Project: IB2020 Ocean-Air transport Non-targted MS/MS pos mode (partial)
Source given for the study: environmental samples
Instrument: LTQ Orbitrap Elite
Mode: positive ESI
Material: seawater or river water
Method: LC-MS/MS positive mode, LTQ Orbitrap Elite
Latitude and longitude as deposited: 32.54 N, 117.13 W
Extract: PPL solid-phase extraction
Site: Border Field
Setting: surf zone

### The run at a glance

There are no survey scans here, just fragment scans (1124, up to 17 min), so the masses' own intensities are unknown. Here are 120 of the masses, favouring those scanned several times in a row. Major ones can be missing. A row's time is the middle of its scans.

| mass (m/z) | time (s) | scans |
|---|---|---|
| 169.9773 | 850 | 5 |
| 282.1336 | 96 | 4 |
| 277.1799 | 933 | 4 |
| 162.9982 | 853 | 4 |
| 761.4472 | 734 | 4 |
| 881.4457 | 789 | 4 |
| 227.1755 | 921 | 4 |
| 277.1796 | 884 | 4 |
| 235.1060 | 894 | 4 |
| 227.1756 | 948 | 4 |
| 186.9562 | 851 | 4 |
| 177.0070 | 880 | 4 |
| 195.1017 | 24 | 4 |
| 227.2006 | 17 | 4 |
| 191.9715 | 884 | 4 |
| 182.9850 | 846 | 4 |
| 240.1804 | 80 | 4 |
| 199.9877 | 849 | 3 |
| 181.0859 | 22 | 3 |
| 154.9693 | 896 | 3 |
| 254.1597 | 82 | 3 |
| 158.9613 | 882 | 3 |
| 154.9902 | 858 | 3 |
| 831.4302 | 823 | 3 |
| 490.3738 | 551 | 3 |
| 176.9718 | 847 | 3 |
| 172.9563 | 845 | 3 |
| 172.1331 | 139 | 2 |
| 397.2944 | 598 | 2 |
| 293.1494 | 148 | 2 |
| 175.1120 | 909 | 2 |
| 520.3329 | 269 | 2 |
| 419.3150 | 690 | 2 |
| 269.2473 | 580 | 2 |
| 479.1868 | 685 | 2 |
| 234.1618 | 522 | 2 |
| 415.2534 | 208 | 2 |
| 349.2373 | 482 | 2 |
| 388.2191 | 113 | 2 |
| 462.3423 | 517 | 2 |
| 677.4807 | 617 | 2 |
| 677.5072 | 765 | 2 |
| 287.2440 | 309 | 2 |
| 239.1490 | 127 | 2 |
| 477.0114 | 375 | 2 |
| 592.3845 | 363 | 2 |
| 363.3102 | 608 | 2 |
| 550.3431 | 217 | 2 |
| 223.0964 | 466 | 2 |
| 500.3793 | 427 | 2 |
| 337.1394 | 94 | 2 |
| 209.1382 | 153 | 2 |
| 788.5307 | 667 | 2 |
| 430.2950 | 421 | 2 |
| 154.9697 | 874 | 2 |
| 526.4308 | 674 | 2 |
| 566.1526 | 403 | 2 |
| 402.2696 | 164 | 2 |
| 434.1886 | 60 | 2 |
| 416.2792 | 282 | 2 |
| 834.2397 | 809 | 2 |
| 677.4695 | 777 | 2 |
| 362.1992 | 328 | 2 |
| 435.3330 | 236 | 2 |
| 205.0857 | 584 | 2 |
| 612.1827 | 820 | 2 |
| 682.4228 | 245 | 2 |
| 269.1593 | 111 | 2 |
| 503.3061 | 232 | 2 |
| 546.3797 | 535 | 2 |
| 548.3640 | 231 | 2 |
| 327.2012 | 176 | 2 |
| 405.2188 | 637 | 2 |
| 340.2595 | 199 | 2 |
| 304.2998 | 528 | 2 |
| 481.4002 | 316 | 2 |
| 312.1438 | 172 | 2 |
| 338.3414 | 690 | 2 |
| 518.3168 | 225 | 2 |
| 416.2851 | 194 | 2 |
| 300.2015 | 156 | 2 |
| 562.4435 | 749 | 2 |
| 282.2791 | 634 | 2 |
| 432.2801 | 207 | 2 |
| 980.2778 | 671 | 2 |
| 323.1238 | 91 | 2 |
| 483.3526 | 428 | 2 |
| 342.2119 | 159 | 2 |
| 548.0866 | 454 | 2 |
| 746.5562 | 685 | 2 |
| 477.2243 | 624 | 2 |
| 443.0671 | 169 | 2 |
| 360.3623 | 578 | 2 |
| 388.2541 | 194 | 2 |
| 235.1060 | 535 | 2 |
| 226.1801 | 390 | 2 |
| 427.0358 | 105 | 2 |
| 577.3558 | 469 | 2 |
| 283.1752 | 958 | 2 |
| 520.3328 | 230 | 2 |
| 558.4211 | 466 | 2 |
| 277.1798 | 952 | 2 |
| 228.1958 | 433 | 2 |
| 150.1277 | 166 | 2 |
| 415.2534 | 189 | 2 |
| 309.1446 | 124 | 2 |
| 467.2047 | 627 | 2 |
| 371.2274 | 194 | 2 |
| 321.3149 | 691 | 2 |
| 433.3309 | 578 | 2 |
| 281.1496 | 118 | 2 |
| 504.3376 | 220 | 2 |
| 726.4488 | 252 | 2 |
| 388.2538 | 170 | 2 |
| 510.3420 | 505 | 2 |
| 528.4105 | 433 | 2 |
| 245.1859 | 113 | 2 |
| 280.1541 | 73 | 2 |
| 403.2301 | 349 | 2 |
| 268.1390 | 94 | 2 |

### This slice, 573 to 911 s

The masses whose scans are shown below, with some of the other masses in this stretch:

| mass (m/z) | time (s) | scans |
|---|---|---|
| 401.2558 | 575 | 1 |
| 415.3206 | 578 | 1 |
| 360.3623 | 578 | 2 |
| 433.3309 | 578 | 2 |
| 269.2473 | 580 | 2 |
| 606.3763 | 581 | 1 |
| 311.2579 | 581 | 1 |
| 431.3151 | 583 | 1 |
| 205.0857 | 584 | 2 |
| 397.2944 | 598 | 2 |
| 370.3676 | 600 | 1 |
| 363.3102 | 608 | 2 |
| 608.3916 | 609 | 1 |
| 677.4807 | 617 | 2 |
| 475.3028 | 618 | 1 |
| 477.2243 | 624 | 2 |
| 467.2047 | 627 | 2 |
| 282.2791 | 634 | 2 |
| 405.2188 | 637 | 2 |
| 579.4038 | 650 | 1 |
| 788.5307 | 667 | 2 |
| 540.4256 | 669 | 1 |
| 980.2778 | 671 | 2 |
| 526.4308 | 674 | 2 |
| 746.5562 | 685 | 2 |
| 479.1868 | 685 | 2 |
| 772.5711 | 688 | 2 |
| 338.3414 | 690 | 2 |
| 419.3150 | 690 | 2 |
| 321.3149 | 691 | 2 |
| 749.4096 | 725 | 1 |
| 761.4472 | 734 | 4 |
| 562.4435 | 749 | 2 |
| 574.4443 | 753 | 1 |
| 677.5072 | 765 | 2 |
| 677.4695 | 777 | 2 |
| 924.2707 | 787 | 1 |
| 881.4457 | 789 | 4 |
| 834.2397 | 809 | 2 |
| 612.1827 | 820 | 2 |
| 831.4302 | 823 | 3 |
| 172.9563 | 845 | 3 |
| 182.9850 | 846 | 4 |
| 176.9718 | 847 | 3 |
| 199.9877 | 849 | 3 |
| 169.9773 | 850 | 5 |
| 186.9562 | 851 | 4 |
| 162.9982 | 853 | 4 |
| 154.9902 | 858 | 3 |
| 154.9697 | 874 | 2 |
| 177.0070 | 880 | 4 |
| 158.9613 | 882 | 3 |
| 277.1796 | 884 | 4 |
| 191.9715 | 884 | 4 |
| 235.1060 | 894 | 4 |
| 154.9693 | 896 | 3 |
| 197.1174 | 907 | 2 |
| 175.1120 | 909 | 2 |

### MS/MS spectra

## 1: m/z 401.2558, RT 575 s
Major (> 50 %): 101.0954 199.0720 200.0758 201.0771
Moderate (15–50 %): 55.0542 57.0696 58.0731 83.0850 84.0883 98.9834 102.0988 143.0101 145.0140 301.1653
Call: [M+H]+ of C18H39O7P; a weak lead is Tri(butoxyethyl)phosphate, CCCCOCCOP(=O)(OCCOCCCC)OCCOCCCC or something close to it. What was isolated is the M+2 isotope of that ion. Estimated probability 0.50.

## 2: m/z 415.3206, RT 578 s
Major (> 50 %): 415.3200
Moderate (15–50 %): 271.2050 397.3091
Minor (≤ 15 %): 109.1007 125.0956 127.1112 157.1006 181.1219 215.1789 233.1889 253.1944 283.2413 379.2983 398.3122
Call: Ion formula C27H43O3+; adduct and structure open. Estimated probability 1.00.
Annotated peaks:
  109.1007 C8H13+
  125.0956 C8H13O+
  127.1112 C8H15O+
  157.1006 C12H13+
  181.1219 C11H17O2+
  215.1789 C16H23+
  233.1889 C16H25O+
  253.1944 C19H25+
  271.2050 C19H27O+
  283.2413 C21H31+
  379.2983 C27H39O+ (loss of 2 H2O)
  397.3091 C27H41O2+ (loss of H2O)
  415.3200 C27H43O3+ (precursor)

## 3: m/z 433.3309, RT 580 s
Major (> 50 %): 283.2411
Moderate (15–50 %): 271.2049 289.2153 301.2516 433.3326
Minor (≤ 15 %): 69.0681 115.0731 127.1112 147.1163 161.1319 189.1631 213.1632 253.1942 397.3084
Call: Ion formula C27H45O4+; adduct and structure open. Estimated probability 1.00.
Annotated peaks:
  127.1112 C8H15O+
  147.1163 C11H15+
  161.1319 C12H17+
  189.1631 C14H21+
  213.1632 C16H21+
  271.2049 C19H27O+
  283.2411 C21H31+
  289.2153 C19H29O2+
  301.2516 C21H33O+
  397.3084 C27H41O2+ (loss of 2 H2O)
  433.3326 C27H45O4+ (precursor)

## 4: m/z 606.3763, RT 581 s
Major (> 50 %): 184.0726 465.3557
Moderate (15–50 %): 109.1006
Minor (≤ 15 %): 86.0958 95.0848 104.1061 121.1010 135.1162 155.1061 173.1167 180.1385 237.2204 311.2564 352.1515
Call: Ion formula C30H57NO9P+; adduct and structure open. Estimated probability 0.97. Class: Glycerophospholipids.
Annotated peaks:
  109.1006 C8H13+
  135.1162 C10H15+
  155.1061 C9H15O2+
  173.1167 C9H17O3+
  184.0726 C5H15NO4P+
  237.2204 C16H29O+
  352.1515 C14H27NO7P+
  465.3557 C28H49O5+

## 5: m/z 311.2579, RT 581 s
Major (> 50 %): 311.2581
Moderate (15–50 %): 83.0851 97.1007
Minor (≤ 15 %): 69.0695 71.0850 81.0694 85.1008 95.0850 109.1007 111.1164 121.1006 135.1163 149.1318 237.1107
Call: Ion formula C19H35O3+; adduct and structure open. Estimated probability 1.00.
Annotated peaks:
  69.0695 C5H9+
  71.0850 C5H11+
  81.0694 C6H9+
  83.0851 C6H11+
  85.1008 C6H13+
  95.0850 C7H11+
  97.1007 C7H13+
  109.1007 C8H13+
  111.1164 C8H15+
  121.1006 C9H13+
  135.1163 C10H15+
  149.1318 C11H17+
  311.2581 C19H35O3+ (precursor)

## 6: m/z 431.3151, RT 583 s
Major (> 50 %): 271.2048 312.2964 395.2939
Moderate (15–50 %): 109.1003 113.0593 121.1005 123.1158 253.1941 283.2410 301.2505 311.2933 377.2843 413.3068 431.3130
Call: C27H43O4+; most likely C27H42O4 as [M+H]+. No structure assigned. Estimated probability 0.84.
Annotated peaks:
  109.1003 C8H13+
  113.0593 C6H9O2+
  121.1005 C9H13+
  123.1158 C9H15+
  253.1941 C19H25+
  271.2048 C19H27O+
  283.2410 C21H31+
  301.2505 C21H33O+
  311.2933 C20H39O2+
  395.2939 C27H39O2+ (loss of 2 H2O)
  431.3130 C27H43O4+ (precursor)

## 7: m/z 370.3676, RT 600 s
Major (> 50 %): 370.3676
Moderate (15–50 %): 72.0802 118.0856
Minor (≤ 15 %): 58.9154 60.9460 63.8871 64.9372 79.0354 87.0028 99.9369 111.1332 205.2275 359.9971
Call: Formula candidates: C23H48NO2+ 0.71. The first would be C23H47NO2 as [M+H]+. Under C23H48NO2+: assigned product ions: 118.0856 C5H12NO2+, 72.0802 C4H10N+.

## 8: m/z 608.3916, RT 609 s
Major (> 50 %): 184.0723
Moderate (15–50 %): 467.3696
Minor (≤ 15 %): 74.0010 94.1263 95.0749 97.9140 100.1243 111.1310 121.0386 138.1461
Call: Tentative composition C30H59NO9P+. Estimated probability 0.74.
Annotated peaks:
  184.0723 C5H15NO4P+
  467.3696 C28H51O5+

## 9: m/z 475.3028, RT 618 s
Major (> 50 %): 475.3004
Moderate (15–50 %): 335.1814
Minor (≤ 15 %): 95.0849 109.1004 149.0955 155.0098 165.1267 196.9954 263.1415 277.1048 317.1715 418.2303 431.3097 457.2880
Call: Tentative composition C26H44NaO6+. Estimated probability 0.86.
Annotated peaks:
  95.0849 C7H11+
  109.1004 C8H13+
  149.0955 C10H13O+
  165.1267 C11H17O+
  317.1715 C17H26NaO4+
  335.1814 C17H28NaO5+
  475.3004 C26H44NaO6+ (precursor)

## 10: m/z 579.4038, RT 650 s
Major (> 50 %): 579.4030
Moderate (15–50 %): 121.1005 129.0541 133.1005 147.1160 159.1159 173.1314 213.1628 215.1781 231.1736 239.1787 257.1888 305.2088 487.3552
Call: Level 4: C37H55O5+.
Annotated peaks:
  121.1005 C9H13+
  129.0541 C6H9O3+
  133.1005 C10H13+
  147.1160 C11H15+
  159.1159 C12H15+
  173.1314 C13H17+
  213.1628 C16H21+
  215.1781 C16H23+
  231.1736 C16H23O+
  239.1787 C18H23+
  257.1888 C18H25O+
  305.2088 C19H29O3+
  487.3552 C34H47O2+ (loss of C3H8O3)
  579.4030 C37H55O5+ (precursor)

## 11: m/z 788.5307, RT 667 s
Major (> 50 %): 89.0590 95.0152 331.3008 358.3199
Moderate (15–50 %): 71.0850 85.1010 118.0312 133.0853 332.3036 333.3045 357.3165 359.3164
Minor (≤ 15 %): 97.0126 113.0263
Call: Fragments with one fitting formula: 133.0853 C6H13O3+, 89.0590 C4H9O2+, 85.1010 C6H13+, 71.0850 C5H11+.

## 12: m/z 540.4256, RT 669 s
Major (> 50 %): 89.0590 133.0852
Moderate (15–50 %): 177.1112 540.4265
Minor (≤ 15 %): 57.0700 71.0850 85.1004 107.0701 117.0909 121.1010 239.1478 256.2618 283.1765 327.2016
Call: Tentative composition C31H58NO6+. Estimated probability 0.86.
Annotated peaks:
  57.0700 C4H9+
  71.0850 C5H11+
  85.1004 C6H13+
  107.0701 C4H11O3+
  239.1478 C10H23O6+
  327.2016 C17H29NO5+•
  540.4265 C31H58NO6+ (precursor)

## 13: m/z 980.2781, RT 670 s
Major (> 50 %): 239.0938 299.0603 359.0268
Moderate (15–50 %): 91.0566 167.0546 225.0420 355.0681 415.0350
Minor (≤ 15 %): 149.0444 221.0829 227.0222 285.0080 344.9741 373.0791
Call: Likely siloxane background ion. Estimated probability 0.95.

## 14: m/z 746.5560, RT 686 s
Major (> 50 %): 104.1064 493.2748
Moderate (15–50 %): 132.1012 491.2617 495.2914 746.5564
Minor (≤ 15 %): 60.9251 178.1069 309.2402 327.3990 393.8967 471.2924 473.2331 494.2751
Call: Ion formula C44H76NO8+; adduct and structure open. Estimated probability 0.98.
Annotated peaks:
  104.1064 C5H14NO+
  132.1012 C6H14NO2+
  309.2402 C19H33O3+
  491.2617 C27H39O8+
  495.2914 C27H43O8+
  746.5564 C44H76NO8+ (precursor)

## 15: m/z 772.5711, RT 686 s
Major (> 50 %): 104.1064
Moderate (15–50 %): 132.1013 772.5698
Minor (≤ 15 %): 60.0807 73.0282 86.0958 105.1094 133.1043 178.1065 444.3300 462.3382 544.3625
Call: [M+H]+ of DGCC 36:6, C46H77NO8; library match, given at the level the spectrum supports.
Annotated peaks:
  104.1064 C5H14NO+
  132.1013 C6H14NO2+
  178.1065 C7H16NO4+
  544.3625 C32H50NO6+
  772.5698 C46H78NO8+ (precursor)

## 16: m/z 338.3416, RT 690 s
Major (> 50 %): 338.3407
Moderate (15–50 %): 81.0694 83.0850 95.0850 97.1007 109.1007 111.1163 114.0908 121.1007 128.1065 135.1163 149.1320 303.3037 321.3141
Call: [M+H]+ of FA 22:1 amide, C22H43NO; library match, given at the level the spectrum supports.
Annotated peaks:
  81.0694 C6H9+
  83.0850 C6H11+
  95.0850 C7H11+
  97.1007 C7H13+
  109.1007 C8H13+
  111.1163 C8H15+
  114.0908 C6H12NO+
  121.1007 C9H13+
  128.1065 C7H14NO+
  135.1163 C10H15+
  149.1320 C11H17+
  303.3037 C22H39+ (loss of H2O + NH3)
  321.3141 C22H41O+ (loss of NH3)
  338.3407 C22H44NO+ (precursor)

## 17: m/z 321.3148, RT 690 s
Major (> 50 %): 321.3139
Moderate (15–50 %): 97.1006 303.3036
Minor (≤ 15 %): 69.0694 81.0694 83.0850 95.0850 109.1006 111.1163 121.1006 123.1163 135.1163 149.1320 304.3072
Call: Comes out with scan 16, and the two masses fit one molecule, C22H43NO, as [M+H]+ there and [M+H-NH3]+ here. So this ion is probably C22H41O+.
Annotated peaks:
  69.0694 C5H9+
  81.0694 C6H9+
  83.0850 C6H11+
  95.0850 C7H11+
  97.1006 C7H13+
  109.1006 C8H13+
  111.1163 C8H15+
  121.1006 C9H13+
  123.1163 C9H15+
  135.1163 C10H15+
  149.1320 C11H17+
  303.3036 C22H39+ (loss of H2O)
  321.3139 C22H41O+ (precursor)

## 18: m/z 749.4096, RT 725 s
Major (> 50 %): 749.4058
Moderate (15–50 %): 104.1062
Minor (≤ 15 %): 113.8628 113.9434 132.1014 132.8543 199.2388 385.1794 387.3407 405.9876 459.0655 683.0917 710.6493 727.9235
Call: Fragments with one fitting formula: 132.1014 C6H14NO2+, 104.1062 C5H14NO+.

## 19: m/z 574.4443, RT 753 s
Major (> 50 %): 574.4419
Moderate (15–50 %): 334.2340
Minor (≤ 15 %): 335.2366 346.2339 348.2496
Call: C33H61NNaO5+; most likely C33H61NO5 as [M+Na]+. No structure assigned. Estimated probability 0.99. Class: Carboxylic acids and derivatives.
Ranked candidates for C33H61NO5 [M+Na]+:
  CC(C)CCCCCCCC=CCCC(=O)OC(CCCCCCCCCCC(C)C)CC(=O)NCC(=O)O 0.24
  2-[8-[(Z)-pentadec-9-enoyl]oxyhexadecanoylamino]acetic acid, CCCCCC=CCCCCCCCC(=O)OC(CCCCCCCC)CCCCCCC(=O)NCC(=O)O 0.13
  not listed 0.63
Annotated peaks:
  334.2340 C18H33NNaO3+
  348.2496 C19H35NNaO3+
  574.4419 C33H61NNaO5+ (precursor)

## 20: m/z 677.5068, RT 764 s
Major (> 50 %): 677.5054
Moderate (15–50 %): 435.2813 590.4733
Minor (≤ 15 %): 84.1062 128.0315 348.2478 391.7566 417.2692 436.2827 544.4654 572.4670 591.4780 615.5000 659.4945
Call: C37H70N2NaO7+; most likely C37H70N2O7 as [M+Na]+. No structure assigned. Estimated probability 0.97.
Ranked candidates for C37H70N2O7 [M+Na]+:
  CC(C)CCCCCCCCCCCC(=O)OC(CCCCCCCCCCCC(C)C)CC(=O)NCC(=O)NC(CO)C(=O)O 0.48
  NAGlySer 15:0/17:0, CCCCCCCCCCCCCCC(=O)OC(CCCCCCCC)CCCCCCCC(=O)NCC(=O)NC(CO)C(=O)O 0.07
  CCCC(C)CCCCCCCCCC(CC(=O)NCC(=O)NC(CO)C(=O)O)OC(=O)CCCCCCCCCCCC(C)C 0.05
  not listed 0.40
Annotated peaks:
  128.0315 C3H7NNaO3+
  417.2692 C22H38N2NaO4+
  435.2813 C22H40N2NaO5+
  590.4733 C34H65NNaO5+ (loss of C3H5NO2)
  659.4945 C37H68N2NaO6+ (loss of H2O)
  677.5054 C37H70N2NaO7+ (precursor)

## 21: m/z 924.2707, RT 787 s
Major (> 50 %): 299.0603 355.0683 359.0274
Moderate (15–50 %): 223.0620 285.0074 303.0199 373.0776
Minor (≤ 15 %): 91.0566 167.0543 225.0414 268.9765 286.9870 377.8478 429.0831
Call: Likely siloxane background ion. Estimated probability 0.95.

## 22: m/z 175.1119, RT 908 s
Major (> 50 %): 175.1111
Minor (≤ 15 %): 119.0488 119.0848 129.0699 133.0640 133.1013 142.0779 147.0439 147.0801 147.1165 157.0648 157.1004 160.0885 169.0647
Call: Ion formula C12H15O+; adduct and structure open. Estimated probability 1.00.
Annotated peaks:
  119.0488 C8H7O+ (loss of C4H8)
  119.0848 C9H11+ (loss of C3H4O)
  129.0699 C10H9+ (loss of C2H6O)
  133.0640 C9H9O+ (loss of C3H6)
  133.1013 C10H13+ (loss of C2H2O)
  142.0779 C11H10+•
  147.0801 C10H11O+ (loss of C2H4)
  147.1165 C11H15+ (loss of CO)
  157.1004 C12H13+ (loss of H2O)
  160.0885 C11H12O+•
  175.1111 C12H15O+ (precursor)

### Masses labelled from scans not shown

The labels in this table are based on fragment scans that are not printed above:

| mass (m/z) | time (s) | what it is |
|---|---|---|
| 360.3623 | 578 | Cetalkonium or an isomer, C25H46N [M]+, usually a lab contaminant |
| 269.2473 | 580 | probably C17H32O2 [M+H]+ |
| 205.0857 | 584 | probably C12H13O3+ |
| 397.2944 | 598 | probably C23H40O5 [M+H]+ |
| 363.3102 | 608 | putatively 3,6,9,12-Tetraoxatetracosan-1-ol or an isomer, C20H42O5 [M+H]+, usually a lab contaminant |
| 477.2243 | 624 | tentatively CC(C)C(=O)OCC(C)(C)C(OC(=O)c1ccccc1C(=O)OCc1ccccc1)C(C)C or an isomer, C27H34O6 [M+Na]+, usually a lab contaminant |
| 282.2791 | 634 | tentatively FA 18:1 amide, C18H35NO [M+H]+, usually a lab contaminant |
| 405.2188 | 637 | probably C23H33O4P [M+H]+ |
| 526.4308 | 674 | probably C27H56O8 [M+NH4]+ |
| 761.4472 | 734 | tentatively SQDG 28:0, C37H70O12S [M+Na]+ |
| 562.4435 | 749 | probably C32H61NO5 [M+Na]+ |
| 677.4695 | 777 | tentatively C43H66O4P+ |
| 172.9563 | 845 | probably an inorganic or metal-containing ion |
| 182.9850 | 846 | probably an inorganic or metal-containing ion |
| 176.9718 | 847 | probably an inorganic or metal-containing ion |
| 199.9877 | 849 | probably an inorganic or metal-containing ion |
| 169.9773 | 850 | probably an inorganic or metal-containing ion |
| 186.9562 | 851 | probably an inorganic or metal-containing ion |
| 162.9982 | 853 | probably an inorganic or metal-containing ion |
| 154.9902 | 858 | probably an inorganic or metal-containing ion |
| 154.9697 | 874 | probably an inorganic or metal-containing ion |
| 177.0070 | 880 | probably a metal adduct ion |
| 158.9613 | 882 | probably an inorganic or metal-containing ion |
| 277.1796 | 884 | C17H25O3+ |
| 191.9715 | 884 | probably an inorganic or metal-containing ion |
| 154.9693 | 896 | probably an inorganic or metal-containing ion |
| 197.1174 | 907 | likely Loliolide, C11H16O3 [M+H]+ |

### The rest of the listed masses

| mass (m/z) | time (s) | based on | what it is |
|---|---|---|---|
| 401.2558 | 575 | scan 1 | perhaps an isotope peak of C18H40O7P+ |
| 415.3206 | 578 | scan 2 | C27H43O3+ |
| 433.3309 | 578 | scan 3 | C27H45O4+ |
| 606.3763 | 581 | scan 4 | C30H57NO9P+ |
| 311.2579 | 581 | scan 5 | C19H35O3+ |
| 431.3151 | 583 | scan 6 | probably C27H42O4 [M+H]+ |
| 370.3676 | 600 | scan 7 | unlabelled |
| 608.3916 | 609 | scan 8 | tentatively C30H59NO9P+ |
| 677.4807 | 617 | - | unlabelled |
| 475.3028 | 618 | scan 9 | tentatively C26H44NaO6+ |
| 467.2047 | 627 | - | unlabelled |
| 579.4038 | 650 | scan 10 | C37H55O5+ |
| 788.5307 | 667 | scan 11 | unlabelled |
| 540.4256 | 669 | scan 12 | tentatively C31H58NO6+ |
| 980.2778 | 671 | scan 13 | probably a siloxane background ion |
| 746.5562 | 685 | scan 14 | C44H76NO8+ |
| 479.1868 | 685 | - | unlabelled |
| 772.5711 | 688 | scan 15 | putatively DGCC 36:6, C46H77NO8 [M+H]+ |
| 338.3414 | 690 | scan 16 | putatively FA 22:1 amide, C22H43NO [M+H]+, usually a lab contaminant |
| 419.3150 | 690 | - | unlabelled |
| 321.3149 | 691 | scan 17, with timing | probably [M+H-NH3]+ of the molecule that gives 338.3414 (putatively FA 22:1 amide), usually a lab contaminant |
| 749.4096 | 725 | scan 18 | unlabelled |
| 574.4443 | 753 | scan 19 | probably C33H61NO5 [M+Na]+ |
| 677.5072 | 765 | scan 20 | probably C37H70N2O7 [M+Na]+ |
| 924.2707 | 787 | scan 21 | probably a siloxane background ion |
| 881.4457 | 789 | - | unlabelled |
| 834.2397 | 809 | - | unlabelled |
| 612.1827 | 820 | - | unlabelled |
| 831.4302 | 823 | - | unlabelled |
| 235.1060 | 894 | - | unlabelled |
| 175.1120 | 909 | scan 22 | C12H15O+ |

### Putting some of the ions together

- At 690 s, 2 masses probably come from one molecule, putatively FA 22:1 amide (C22H43NO), usually a lab contaminant: 338.3414 [M+H]+ and 321.3149 [M+H-NH3]+.